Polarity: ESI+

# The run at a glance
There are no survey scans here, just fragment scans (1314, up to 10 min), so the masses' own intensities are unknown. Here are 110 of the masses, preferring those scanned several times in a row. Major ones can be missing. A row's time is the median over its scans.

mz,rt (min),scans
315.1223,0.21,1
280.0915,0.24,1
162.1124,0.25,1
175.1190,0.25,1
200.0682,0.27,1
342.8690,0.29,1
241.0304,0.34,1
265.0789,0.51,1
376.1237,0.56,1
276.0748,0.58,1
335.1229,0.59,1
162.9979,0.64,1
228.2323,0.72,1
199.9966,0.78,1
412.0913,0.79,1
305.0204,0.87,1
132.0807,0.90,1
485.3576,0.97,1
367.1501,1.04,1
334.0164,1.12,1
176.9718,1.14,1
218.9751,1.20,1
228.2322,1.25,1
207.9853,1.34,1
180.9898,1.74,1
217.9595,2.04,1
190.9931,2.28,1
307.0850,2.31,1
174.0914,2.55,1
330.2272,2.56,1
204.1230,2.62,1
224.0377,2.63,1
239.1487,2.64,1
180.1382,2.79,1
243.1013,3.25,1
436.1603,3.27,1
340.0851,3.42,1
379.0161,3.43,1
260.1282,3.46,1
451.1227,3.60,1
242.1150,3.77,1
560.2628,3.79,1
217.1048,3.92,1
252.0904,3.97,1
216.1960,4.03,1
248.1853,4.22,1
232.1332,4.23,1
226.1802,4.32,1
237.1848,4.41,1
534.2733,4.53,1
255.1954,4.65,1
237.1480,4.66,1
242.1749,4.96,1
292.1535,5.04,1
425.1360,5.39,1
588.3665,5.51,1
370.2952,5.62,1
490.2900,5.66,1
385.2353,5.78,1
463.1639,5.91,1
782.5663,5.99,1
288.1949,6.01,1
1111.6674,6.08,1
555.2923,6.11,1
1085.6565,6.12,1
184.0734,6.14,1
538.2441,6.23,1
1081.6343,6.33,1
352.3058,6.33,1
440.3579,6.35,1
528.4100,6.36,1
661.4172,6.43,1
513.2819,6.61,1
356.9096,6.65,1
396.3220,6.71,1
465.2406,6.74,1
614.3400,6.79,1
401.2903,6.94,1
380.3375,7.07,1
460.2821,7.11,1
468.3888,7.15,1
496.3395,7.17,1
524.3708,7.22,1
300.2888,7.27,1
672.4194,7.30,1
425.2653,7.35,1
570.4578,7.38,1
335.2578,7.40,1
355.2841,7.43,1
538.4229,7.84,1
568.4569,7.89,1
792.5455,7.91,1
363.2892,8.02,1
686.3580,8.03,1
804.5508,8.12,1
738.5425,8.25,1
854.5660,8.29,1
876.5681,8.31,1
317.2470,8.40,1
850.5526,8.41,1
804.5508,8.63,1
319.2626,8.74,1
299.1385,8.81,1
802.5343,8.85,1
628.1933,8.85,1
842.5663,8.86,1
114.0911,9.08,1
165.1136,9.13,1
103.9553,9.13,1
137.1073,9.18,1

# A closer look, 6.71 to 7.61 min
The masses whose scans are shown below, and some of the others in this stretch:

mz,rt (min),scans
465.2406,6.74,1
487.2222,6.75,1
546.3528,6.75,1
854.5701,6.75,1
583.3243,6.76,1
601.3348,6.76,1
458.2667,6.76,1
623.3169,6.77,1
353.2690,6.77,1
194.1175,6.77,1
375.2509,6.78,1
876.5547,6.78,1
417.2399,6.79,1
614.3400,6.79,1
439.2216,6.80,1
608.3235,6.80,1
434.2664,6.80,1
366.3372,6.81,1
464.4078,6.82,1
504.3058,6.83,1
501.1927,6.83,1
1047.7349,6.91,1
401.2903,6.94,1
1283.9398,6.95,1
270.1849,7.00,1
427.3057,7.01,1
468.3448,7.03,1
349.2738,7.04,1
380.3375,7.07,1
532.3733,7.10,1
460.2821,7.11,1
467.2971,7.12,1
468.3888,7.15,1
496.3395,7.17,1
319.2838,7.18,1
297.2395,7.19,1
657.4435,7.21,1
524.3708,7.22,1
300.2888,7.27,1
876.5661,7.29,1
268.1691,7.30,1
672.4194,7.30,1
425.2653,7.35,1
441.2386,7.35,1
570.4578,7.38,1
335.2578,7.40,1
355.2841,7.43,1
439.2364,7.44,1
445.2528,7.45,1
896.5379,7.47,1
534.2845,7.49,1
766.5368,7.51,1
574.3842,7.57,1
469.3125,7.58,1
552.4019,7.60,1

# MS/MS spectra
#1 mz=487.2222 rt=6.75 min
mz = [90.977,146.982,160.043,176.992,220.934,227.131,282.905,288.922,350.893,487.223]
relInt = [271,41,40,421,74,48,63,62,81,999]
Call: Best ion formula, uncertain: C22H41KO7P+. This ion alone may not settle the call.

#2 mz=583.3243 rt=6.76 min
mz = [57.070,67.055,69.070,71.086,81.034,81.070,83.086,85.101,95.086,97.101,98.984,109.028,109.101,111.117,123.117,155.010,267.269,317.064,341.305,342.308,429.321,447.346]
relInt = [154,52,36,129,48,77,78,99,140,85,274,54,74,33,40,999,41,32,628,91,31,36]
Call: Likely the lipid LPI 18:0 (C27H53O12P, [M+H-H2O]+).
Assigned peaks: 341.305 C21H41O3+; 267.269 C18H35O+; 155.010 C3H8O5P+; 109.101 C8H13+; 109.028 C6H5O2+; 98.984 H4O4P+; 97.101 C7H13+; 95.086 C7H11+; 85.101 C6H13+; 83.086 C6H11+; 81.070 C6H9+; 81.034 C5H5O+; 71.086 C5H11+; 67.055 C5H7+; 57.070 C4H9+

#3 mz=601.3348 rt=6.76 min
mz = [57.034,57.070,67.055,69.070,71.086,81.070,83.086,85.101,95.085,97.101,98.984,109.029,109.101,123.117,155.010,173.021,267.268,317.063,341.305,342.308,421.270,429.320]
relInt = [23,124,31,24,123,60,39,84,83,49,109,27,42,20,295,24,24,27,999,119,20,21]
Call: Comes out with scan 2, and the two masses fit one molecule, C27H53O12P, as [M+H-H2O]+ there and [M+H]+ here. Likely the lipid LPI 18:0 (C27H53O12P, [M+H]+).
Assigned peaks: 341.305 C21H41O3+; 155.010 C3H8O5P+; 109.101 C8H13+; 98.984 H4O4P+; 97.101 C7H13+; 95.085 C7H11+; 85.101 C6H13+; 81.070 C6H9+; 71.086 C5H11+; 57.070 C4H9+

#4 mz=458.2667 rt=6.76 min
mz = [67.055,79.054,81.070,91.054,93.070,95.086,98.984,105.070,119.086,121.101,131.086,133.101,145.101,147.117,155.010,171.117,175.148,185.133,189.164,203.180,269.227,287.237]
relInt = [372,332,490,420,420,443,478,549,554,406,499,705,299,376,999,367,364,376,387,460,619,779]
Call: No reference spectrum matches. Tentative formulas, best first: C23H41NO6P+, score 0.81. Top candidate: [M+H]+ of C23H40NO6P. If C23H41NO6P+: assigned product ions: 287.237 C20H31O+, 269.227 C20H29+, 203.180 C15H23+, 189.164 C14H21+, 185.133 C14H17+, 175.148 C13H19+, 171.117 C13H15+, 155.010 C3H8O5P+, 147.117 C11H15+, 145.101 C11H13+, 133.101 C10H13+, 131.086 C10H11+, 121.101 C9H13+, 119.086 C9H11+, 105.070 C8H9+, 98.984 H4O4P+, 95.086 C7H11+, 93.070 C7H9+, 91.054 C7H7+, 81.070 C6H9+, 79.054 C6H7+, 67.055 C5H7+.

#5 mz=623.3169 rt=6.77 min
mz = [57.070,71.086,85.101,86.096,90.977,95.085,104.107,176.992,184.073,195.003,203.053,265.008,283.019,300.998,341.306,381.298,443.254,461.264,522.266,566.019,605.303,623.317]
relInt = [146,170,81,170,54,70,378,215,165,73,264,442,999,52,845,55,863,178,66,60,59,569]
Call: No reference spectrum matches. No confident formula. Mass differences fit C6H10O5 to 461.264, C6H12O6 to 443.254. Fragments with one fitting formula: 104.107 C5H14NO+, 95.085 C7H11+, 86.096 C5H12N+, 85.101 C6H13+, 71.086 C5H11+, 57.070 C4H9+. Commonly read as 104.107 (choline), though other structures fit.

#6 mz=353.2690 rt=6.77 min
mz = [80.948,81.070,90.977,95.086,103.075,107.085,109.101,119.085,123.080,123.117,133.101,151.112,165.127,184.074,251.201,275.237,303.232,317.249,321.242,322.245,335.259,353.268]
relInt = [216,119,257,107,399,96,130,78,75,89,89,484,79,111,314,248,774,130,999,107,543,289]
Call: Likely formula C21H36O4 ([M+H]+, ion C21H37O4+).
Assigned peaks: 353.268 precursor; 335.259 C21H35O3+; 321.242 C20H33O3+; 317.249 C21H33O2+; 303.232 C20H31O2+; 275.237 C19H31O+; 251.201 C16H27O2+; 165.127 C11H17O+; 151.112 C10H15O+; 133.101 C10H13+; 123.117 C9H15+; 123.080 C8H11O+; 119.085 C9H11+; 109.101 C8H13+; 107.085 C8H11+; 103.075 C5H11O2+; 95.086 C7H11+; 81.070 C6H9+

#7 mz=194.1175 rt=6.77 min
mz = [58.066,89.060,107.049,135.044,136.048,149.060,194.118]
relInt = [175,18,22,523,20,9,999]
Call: Tentatively (4-carboxyphenyl)methyl-trimethylazanium, C[N+](C)(C)Cc1ccc(C(=O)O)cc1 (C11H16NO2, [M]+).
Assigned peaks: 194.118 precursor; 135.044 C8H7O2+; 107.049 C7H7O+; 58.066 C3H8N+
Chance of each structure for C11H16NO2 [M]+: (4-carboxyphenyl)methyl-trimethylazanium, C[N+](C)(C)Cc1ccc(C(=O)O)cc1 0.58; (3-carboxyphenyl)methyl-trimethylazanium, C[N+](C)(C)Cc1cccc(C(=O)O)c1 0.06; none of these 0.36

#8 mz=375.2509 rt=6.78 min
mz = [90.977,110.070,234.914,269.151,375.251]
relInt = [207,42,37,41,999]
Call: Comes out with scan 6, and the two masses fit one molecule, C21H36O4, as [M+H]+ there and [M+Na]+ here. So this ion is probably C21H36NaO4+.

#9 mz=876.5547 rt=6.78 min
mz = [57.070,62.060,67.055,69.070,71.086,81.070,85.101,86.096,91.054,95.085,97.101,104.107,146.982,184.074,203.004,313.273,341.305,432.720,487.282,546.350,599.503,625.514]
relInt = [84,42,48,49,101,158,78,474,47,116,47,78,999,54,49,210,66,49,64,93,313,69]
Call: Tentatively the lipid PC 42:10 (C50H80NO8P, [M+Na]+). This ion alone may not settle the call.
Assigned peaks: 341.305 C21H41O3+; 313.273 C19H37O3+; 146.982 C2H5NaO4P+; 104.107 C5H14NO+; 97.101 C7H13+; 95.085 C7H11+; 91.054 C7H7+; 86.096 C5H12N+; 85.101 C6H13+; 81.070 C6H9+; 71.086 C5H11+; 69.070 C5H9+; 67.055 C5H7+; 62.060 C2H8NO+; 57.070 C4H9+

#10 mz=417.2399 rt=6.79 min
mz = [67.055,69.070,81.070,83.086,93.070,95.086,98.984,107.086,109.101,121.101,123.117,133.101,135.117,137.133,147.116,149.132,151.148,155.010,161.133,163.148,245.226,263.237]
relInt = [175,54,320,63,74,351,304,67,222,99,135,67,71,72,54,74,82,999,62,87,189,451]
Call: Best ion formula, uncertain: C21H38O6P+.
Assigned peaks: 263.237 C18H31O+; 245.226 C18H29+; 163.148 C12H19+; 161.133 C12H17+; 155.010 C3H8O5P+; 151.148 C11H19+; 149.132 C11H17+; 147.116 C11H15+; 137.133 C10H17+; 135.117 C10H15+; 133.101 C10H13+; 123.117 C9H15+; 121.101 C9H13+; 109.101 C8H13+; 107.086 C8H11+; 98.984 H4O4P+; 95.086 C7H11+; 93.070 C7H9+; 83.086 C6H11+; 81.070 C6H9+; 69.070 C5H9+; 67.055 C5H7+
Chance of each structure for C21H37O6P [M+H]+: CPA(18:2(9Z,12Z)/0:0), CCCCCC=CCC=CCCCCCCCC(=O)OCC1COP(=O)(O)O1 0.43; none of these 0.57

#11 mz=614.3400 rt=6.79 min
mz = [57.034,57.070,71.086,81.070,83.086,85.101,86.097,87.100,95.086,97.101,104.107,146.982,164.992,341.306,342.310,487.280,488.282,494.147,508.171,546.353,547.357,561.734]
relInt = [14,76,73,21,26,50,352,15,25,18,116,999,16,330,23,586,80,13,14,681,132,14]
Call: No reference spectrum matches. No confident formula. Fragments with one fitting formula: 104.107 C5H14NO+, 86.097 C5H12N+, 85.101 C6H13+, 71.086 C5H11+, 57.070 C4H9+. Commonly read as 86.097 (leucine or isoleucine immonium), though other structures fit.

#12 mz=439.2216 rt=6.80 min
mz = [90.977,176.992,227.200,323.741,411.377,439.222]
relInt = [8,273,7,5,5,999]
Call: Best ion formula, uncertain: C21H37NaO6P+. A better scan would help confirm this.
Assigned peaks: 439.222 precursor; 176.992 C3H7NaO5P+
Chance of each structure for C21H37O6P [M+Na]+: CPA(18:2(9Z,12Z)/0:0), CCCCCC=CCC=CCCCCCCCC(=O)OCC1COP(=O)(O)O1 0.21; CC=CCC=CCC=CCCCCCCCCC1OCC(COP(=O)(O)O)O1 0.04; none of these 0.75

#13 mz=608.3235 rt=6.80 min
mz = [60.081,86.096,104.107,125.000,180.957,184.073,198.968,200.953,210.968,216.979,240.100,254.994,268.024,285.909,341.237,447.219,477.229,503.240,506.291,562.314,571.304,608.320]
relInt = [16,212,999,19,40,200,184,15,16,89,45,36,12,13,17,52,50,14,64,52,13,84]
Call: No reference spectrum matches. No confident formula. Fragments with one fitting formula: 104.107 C5H14NO+, 86.096 C5H12N+. Commonly read as 104.107 (choline), though other structures fit.

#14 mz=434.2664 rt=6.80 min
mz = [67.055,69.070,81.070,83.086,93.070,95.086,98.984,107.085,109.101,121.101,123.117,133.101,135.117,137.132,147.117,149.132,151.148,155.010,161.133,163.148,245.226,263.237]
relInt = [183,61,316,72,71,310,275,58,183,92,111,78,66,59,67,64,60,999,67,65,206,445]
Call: Best ion formula, uncertain: C21H41NO6P+.
Assigned peaks: 263.237 C18H31O+; 245.226 C18H29+; 163.148 C12H19+; 161.133 C12H17+; 155.010 C3H8O5P+; 151.148 C11H19+; 149.132 C11H17+; 147.117 C11H15+; 137.132 C10H17+; 135.117 C10H15+; 133.101 C10H13+; 123.117 C9H15+; 121.101 C9H13+; 109.101 C8H13+; 107.085 C8H11+; 98.984 H4O4P+; 95.086 C7H11+; 93.070 C7H9+; 83.086 C6H11+; 81.070 C6H9+; 69.070 C5H9+; 67.055 C5H7+
Chance of each structure for C21H37O6P [M+NH4]+: CPA(18:2(9Z,12Z)/0:0), CCCCCC=CCC=CCCCCCCCC(=O)OCC1COP(=O)(O)O1 0.44; none of these 0.56

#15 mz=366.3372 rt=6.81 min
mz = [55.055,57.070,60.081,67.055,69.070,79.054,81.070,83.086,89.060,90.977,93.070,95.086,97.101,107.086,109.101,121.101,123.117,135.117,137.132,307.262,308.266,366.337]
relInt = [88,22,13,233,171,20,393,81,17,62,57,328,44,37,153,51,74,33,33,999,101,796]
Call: Tentatively the lipid FA 18:2 ester of choline (C23H44NO2, [M]+).
Assigned peaks: 366.337 precursor; 307.262 C20H35O2+; 123.117 C9H15+; 121.101 C9H13+; 109.101 C8H13+; 97.101 C7H13+; 95.086 C7H11+; 93.070 C7H9+; 83.086 C6H11+; 81.070 C6H9+; 69.070 C5H9+; 67.055 C5H7+; 55.055 C4H7+

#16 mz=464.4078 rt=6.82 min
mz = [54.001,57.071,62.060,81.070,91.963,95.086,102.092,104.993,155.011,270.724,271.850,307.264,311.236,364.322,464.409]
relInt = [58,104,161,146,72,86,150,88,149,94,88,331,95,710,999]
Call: Likely formula C29H53NO3 ([M+H]+, ion C29H54NO3+).
Assigned peaks: 464.409 precursor; 364.322 C23H42NO2+; 307.264 C20H35O2+; 102.092 C5H12NO+; 95.086 C7H11+; 81.070 C6H9+; 62.060 C2H8NO+; 57.071 C4H9+
Chance of each structure for C29H53NO3 [M+H]+: CCCCCC=CCC=CCCCCCCCC(=O)OCCN1C(C)(C)CC(O)CC1(C)C (in silico) 0.20; none of these 0.80

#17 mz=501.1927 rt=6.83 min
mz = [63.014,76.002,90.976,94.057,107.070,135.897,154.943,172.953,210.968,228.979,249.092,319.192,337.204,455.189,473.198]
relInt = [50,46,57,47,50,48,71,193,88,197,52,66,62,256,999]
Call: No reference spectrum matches. No confident formula. Mass differences fit CO to 473.198, CH2O2 to 455.189. Fragments with one fitting formula: 107.070 C4H11O3+.

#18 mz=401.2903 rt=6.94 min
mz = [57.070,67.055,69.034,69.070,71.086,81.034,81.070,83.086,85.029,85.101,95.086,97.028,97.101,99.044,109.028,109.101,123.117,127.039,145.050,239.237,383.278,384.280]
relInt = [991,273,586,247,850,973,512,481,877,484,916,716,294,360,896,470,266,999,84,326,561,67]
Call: Composition C22H41O6+; not identified further.
Assigned peaks: 383.278 C22H39O5+; 239.237 C16H31O+; 145.050 C6H9O4+; 127.039 C6H7O3+; 123.117 C9H15+; 109.101 C8H13+; 109.028 C6H5O2+; 99.044 C5H7O2+; 97.101 C7H13+; 97.028 C5H5O2+; 95.086 C7H11+; 85.101 C6H13+; 85.029 C4H5O2+; 83.086 C6H11+; 81.070 C6H9+; 81.034 C5H5O+; 71.086 C5H11+; 69.070 C5H9+; 69.034 C4H5O+; 67.055 C5H7+; 57.070 C4H9+

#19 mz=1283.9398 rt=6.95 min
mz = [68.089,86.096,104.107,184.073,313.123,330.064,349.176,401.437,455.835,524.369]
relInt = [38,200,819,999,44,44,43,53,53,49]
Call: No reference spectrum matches. No confident formula. Fragments with one fitting formula: 104.107 C5H14NO+, 86.096 C5H12N+. Commonly read as 104.107 (choline), though other structures fit.

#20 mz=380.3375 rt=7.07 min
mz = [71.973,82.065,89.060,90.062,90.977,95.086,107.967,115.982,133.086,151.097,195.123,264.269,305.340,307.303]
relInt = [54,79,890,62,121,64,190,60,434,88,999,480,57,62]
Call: Composition C20H46NO5+; not identified further.
Assigned peaks: 264.269 C18H34N+; 195.123 C8H19O5+; 151.097 C6H15O4+; 95.086 C7H11+

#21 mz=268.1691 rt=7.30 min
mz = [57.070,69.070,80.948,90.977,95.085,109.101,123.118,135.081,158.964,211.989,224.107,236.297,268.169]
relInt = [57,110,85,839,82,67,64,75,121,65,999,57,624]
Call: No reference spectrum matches. No confident formula. Fragments with one fitting formula: 135.081 C9H11O+, 123.118 C9H15+, 109.101 C8H13+, 95.085 C7H11+, 69.070 C5H9+, 57.070 C4H9+.

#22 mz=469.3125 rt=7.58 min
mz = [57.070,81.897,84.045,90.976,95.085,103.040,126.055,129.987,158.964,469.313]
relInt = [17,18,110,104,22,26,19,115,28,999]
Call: Composition C24H46NaO7+; not identified further. This ion alone may not settle the call.

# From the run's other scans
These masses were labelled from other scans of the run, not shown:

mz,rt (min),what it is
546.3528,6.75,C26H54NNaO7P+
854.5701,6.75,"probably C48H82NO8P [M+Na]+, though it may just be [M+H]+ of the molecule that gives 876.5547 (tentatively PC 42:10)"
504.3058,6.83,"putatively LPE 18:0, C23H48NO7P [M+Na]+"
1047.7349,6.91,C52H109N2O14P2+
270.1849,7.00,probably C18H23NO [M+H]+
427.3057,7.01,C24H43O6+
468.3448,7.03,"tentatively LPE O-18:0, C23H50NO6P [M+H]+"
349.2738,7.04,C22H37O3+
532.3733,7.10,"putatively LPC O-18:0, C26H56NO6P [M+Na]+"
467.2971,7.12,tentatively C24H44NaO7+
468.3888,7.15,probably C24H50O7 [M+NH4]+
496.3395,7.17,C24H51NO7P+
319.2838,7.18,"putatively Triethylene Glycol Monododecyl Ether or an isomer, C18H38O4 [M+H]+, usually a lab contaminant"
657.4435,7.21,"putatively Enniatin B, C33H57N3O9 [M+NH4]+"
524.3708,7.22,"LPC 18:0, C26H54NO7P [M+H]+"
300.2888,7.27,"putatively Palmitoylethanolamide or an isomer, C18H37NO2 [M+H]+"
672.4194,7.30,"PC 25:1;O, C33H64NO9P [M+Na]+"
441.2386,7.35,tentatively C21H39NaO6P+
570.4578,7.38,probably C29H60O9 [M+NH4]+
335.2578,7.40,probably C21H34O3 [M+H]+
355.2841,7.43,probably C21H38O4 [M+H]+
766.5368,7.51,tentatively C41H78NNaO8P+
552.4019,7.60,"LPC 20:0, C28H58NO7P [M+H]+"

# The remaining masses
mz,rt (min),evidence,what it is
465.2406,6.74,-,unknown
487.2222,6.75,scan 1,tentatively C22H41KO7P+
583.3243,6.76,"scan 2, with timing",probably [M+H-H2O]+ of the molecule that gives 601.3348 (likely LPI 18:0)
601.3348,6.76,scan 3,"likely LPI 18:0, C27H53O12P [M+H]+"
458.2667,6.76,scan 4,unknown
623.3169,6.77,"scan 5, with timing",probably [M+Na]+ of the molecule that gives 601.3348 (likely LPI 18:0)
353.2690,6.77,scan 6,probably C21H36O4 [M+H]+
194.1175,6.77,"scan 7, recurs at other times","tentatively (4-carboxyphenyl)methyl-trimethylazanium, C11H16NO2 [M]+, usually a lab contaminant (perhaps background, or a peak's tail)"
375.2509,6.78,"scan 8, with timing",probably [M+Na]+ of the molecule that gives 353.2690 (C21H36O4)
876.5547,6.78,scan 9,"tentatively PC 42:10, C50H80NO8P [M+Na]+"
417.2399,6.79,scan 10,tentatively C21H38O6P+
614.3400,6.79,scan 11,unknown
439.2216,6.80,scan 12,tentatively C21H37NaO6P+
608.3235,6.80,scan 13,unknown
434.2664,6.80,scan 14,tentatively C21H41NO6P+
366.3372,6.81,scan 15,"tentatively FA 18:2 ester of choline, C23H44NO2 [M]+"
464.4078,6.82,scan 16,probably C29H53NO3 [M+H]+
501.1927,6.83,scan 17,unknown
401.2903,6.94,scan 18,C22H41O6+
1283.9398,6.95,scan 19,unknown
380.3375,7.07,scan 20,C20H46NO5+
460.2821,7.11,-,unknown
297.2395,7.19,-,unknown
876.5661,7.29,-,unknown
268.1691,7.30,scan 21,unknown
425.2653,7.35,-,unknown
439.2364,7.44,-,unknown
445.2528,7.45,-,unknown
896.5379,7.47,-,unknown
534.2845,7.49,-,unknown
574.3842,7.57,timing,probably [M+Na]+ of the molecule that gives 552.4019 (LPC 20:0)
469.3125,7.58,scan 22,probably C24H46NaO7+

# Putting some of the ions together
- At 6.76 min, 3 masses probably come from one molecule, likely LPI 18:0 (C27H53O12P): 601.3348 [M+H]+, 623.3169 [M+Na]+ and 583.3243 [M+H-H2O]+.
- At 6.77 min, 2 masses probably come from one molecule, C21H36O4: 353.2690 [M+H]+ and 375.2509 [M+Na]+.
- At 7.60 min, 2 masses probably come from one molecule, LPC 20:0 (C28H58NO7P): 552.4019 [M+H]+ and 574.3842 [M+Na]+.